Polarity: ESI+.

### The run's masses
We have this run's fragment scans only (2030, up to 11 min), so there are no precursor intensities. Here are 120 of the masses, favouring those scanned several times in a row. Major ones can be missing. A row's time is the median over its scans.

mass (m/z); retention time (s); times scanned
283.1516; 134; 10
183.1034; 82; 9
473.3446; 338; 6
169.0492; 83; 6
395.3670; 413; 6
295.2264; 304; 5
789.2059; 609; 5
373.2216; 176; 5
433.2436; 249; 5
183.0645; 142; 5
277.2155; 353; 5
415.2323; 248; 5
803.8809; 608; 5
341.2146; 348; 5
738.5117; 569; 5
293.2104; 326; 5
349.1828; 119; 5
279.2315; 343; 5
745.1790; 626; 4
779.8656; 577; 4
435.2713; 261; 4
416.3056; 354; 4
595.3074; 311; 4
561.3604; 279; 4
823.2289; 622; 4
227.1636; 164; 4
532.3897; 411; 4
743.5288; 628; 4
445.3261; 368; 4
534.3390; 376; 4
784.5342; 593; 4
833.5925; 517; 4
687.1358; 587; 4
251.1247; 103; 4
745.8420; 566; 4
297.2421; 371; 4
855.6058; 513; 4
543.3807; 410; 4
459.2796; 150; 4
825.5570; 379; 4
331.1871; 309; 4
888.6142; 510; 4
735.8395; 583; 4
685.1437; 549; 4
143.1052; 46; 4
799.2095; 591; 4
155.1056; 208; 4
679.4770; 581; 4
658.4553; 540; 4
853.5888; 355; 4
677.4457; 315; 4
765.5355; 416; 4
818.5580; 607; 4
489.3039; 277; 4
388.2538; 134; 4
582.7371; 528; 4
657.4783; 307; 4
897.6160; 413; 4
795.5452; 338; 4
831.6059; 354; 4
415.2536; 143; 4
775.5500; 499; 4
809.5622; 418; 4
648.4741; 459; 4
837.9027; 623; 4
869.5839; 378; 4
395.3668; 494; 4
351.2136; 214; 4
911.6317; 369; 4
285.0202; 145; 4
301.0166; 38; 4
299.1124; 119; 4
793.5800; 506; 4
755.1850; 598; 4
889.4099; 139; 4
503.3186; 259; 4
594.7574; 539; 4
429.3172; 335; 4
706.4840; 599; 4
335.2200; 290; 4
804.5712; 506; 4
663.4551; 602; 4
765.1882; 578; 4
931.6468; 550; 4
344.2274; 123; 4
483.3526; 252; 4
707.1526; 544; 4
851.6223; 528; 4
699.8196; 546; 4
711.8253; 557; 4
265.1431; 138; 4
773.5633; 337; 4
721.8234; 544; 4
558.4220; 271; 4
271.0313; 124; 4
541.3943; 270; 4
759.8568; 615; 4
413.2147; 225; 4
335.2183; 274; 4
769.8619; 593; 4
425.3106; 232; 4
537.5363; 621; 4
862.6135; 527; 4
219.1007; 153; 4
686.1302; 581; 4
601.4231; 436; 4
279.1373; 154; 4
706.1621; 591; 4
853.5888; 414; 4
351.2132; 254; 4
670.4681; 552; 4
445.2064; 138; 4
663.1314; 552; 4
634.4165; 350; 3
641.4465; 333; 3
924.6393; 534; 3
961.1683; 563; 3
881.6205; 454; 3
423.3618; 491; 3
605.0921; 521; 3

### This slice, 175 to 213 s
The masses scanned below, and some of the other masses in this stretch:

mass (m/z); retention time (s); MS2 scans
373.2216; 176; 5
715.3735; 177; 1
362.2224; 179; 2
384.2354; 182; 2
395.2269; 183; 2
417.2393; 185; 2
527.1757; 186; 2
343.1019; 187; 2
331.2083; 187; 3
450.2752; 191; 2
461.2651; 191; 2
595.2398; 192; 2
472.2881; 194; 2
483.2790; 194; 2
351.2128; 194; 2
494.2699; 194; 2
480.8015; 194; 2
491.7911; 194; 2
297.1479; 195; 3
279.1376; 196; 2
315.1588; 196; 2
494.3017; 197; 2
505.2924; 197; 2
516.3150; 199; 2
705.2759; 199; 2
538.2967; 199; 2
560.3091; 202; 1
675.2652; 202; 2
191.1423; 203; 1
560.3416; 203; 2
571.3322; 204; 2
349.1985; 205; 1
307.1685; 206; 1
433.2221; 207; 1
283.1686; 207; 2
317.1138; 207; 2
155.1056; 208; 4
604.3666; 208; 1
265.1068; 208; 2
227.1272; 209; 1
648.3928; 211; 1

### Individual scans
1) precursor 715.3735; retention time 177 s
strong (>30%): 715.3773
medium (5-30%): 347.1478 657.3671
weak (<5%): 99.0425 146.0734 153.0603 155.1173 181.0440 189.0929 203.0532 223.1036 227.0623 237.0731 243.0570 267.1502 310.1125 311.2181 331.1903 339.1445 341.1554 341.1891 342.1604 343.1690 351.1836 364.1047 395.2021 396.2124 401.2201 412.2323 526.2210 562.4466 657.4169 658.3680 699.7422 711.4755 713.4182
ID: Low-mass fragments fit 155.1173 C8H15N2O+. No formula scored well. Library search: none.

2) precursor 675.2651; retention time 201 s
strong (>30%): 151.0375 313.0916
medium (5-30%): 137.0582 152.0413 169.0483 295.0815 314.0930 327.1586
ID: Tentative composition C34H43O14+. This scan alone may not settle the call. Confidence 0.84.
Peak formulas, by exact mass:
- 137.0582 = C8H9O2+
- 151.0375 = C8H7O3+
- 169.0483 = C8H9O4+
- 327.1586 = C20H23O4+
Candidates for C34H42O14 [M+H]+, with the chance of each:
- COc1cc(CC(CO)C(CO)Cc2ccc(OC3OC(COC(=O)c4ccc(O)c(OC)c4)C(O)C(O)C3O)c(OC)c2)ccc1O (0.15)
- not listed (0.85)

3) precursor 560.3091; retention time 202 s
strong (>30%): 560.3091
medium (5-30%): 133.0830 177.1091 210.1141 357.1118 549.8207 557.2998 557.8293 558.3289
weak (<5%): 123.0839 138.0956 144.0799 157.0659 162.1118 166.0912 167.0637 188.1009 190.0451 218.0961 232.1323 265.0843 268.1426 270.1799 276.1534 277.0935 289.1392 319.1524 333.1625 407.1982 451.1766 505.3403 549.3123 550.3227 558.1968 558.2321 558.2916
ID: Low-mass fragments fit 162.1118 C7H16NO3+, 144.0799 C10H10N+. No formula scored well. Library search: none.

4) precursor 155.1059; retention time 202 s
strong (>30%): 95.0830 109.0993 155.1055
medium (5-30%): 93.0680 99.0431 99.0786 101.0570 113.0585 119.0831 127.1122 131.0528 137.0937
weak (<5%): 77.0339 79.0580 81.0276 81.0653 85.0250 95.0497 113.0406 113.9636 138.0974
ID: Tentative composition C9H15O2+. This scan alone may not settle the call.

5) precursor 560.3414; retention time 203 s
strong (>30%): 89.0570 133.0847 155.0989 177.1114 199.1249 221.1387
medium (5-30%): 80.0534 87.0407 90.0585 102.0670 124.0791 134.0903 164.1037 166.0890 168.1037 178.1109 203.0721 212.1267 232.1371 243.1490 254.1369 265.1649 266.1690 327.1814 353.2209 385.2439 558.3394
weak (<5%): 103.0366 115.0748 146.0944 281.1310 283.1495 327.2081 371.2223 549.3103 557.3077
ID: Tentative composition C28H50NO10+. This scan alone may not settle the call. Confidence 0.87.
Peak formulas, by exact mass:
- 115.0748 = C6H11O2+
- 133.0847 = C6H13O3+
- 177.1114 = C8H17O4+
- 212.1267 = C11H18NO3+
- 221.1387 = C13H19NO2+•
- 254.1369 = C13H20NO4+
- 265.1649 = C15H23NO3+•
- 281.1310 = C22H17+

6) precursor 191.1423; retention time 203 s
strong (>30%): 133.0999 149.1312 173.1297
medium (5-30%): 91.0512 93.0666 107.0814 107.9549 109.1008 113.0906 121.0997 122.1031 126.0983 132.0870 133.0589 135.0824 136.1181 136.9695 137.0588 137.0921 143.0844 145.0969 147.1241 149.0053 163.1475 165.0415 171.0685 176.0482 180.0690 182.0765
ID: The ion is C13H19O+. This scan alone may not settle the call. Confidence 0.98.
Peak formulas, by exact mass:
- 109.1008 = C8H13+ loss of C5H6O
- 121.0997 = C9H13+ loss of C4H6O
- 133.0999 = C10H13+ loss of C3H6O
- 143.0844 = C11H11+
- 149.1312 = C11H17+ loss of C2H2O
- 163.1475 = C12H19+ loss of CO

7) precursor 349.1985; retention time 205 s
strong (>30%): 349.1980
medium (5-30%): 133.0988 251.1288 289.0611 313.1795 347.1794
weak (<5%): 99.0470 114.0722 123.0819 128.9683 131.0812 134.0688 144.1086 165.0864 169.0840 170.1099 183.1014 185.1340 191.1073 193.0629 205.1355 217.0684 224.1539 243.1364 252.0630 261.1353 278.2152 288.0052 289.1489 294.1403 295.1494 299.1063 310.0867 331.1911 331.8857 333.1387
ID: Tentative composition C20H29O5+. This scan alone may not settle the call.

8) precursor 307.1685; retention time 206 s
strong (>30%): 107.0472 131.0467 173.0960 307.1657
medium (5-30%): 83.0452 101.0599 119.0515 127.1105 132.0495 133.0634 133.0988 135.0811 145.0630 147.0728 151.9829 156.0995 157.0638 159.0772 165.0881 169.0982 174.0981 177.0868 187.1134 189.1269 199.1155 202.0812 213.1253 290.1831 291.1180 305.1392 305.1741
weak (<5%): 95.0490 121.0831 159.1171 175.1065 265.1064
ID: The ion is C21H23O2+. May be an in-source fragment.

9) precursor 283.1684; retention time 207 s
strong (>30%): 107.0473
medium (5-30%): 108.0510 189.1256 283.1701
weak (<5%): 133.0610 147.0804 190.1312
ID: Tentative composition C19H23O2+. This scan alone may not settle the call. Some main peaks are unassigned, so the spectrum may be mixed.

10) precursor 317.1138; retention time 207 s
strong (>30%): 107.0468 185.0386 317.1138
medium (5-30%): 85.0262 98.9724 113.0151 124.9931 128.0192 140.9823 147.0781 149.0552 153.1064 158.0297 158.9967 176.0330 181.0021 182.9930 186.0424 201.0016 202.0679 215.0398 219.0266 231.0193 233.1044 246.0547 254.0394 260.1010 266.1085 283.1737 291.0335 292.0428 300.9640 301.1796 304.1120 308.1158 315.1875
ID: Tentative composition C19H18NaO3+. This ion alone may not settle the call. Some main peaks are unassigned, so the spectrum may be mixed.

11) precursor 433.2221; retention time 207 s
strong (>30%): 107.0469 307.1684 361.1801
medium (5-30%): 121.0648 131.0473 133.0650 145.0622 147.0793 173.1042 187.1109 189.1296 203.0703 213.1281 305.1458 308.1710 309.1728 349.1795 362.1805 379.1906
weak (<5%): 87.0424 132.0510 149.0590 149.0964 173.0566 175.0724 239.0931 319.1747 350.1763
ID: Ion C24H33O7+, likely [M+H]+ of C24H32O7; structure open. This scan alone may not settle the call. Confidence 0.75.
Peak formulas, by exact mass:
- 121.0648 = C8H9O+
- 147.0793 = C10H11O+
- 149.0590 = C9H9O2+
- 187.1109 = C13H15O+
- 307.1684 = C21H23O2+
- 319.1747 = C15H27O7+
- 349.1795 = C23H25O3+

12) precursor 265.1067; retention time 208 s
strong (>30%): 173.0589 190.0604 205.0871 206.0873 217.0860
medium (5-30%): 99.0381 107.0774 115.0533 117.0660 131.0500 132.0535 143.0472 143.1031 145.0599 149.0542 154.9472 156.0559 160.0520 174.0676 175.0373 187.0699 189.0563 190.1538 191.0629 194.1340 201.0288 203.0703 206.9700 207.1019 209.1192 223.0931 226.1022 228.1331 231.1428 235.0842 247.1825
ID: The ion is C14H17O5+.

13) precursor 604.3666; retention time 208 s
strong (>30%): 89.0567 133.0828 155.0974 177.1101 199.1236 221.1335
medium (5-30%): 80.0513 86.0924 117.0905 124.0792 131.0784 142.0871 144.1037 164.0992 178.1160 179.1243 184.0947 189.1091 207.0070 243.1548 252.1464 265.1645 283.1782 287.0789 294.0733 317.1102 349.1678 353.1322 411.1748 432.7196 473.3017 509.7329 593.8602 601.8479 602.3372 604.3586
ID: The ion is C30H54NO11+. This scan alone may not settle the call. Some main peaks are unassigned, so the spectrum may be mixed.

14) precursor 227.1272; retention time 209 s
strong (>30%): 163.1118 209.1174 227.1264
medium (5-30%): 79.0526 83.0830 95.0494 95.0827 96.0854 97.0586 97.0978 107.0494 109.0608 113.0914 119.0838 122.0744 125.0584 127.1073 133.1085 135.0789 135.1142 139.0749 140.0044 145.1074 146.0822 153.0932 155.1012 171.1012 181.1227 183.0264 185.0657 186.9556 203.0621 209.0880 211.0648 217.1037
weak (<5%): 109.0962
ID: Tentative composition C12H19O4+.

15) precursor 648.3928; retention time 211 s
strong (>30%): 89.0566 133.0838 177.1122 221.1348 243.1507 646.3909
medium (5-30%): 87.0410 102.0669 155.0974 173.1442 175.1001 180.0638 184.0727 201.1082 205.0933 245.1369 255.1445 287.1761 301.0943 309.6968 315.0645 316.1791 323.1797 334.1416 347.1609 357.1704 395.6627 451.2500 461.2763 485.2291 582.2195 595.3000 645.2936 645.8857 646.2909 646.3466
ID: Tentative composition C32H58NO12+. This scan alone may not settle the call.

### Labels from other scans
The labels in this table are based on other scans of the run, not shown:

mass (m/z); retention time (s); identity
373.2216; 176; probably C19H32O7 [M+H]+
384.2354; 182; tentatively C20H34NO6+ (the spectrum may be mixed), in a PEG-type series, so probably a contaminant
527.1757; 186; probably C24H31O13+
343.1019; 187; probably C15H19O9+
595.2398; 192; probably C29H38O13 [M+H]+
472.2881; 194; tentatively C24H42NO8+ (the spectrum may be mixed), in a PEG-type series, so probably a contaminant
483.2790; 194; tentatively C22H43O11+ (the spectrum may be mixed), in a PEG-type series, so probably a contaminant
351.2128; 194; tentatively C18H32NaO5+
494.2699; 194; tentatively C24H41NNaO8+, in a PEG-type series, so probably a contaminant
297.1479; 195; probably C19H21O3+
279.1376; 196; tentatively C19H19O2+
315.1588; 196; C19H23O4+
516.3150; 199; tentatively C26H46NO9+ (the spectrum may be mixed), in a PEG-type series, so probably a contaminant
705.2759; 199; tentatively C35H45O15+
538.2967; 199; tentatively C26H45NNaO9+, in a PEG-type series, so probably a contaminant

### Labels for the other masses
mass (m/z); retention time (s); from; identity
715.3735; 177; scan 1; unknown
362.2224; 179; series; likely an ethoxylated polymer, one of a series 44.026 Da apart in neutral mass
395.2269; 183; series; likely an ethoxylated polymer, one of a series 44.026 Da apart in neutral mass
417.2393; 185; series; likely an ethoxylated polymer, one of a series 44.026 Da apart in neutral mass
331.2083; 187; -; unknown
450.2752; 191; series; likely an ethoxylated polymer, one of a series 44.026 Da apart in neutral mass
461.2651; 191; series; likely an ethoxylated polymer, one of a series 44.026 Da apart in neutral mass
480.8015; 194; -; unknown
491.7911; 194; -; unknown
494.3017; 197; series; likely an ethoxylated polymer, one of a series 44.026 Da apart in neutral mass
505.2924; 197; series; likely an ethoxylated polymer, one of a series 44.026 Da apart in neutral mass
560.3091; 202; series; likely an ethoxylated polymer, one of a series 44.026 Da apart in neutral mass
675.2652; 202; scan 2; tentatively C34H43O14+
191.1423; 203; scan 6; probably C13H19O+
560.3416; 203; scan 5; tentatively C28H50NO10+, in a PEG-type series, so probably a contaminant
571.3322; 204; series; likely an ethoxylated polymer, one of a series 44.026 Da apart in neutral mass
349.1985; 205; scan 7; tentatively C20H29O5+
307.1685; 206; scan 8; probably C21H23O2+
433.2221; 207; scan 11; probably C24H32O7 [M+H]+
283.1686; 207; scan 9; tentatively C19H23O2+ (the spectrum may be mixed)
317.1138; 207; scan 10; tentatively C19H18NaO3+ (the spectrum may be mixed)
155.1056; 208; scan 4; tentatively C9H15O2+
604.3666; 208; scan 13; probably C30H54NO11+ (the spectrum may be mixed), in a PEG-type series, so probably a contaminant
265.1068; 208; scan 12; probably C14H17O5+
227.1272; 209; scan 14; tentatively C12H19O4+
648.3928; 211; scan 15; tentatively C32H58NO12+, in a PEG-type series, so probably a contaminant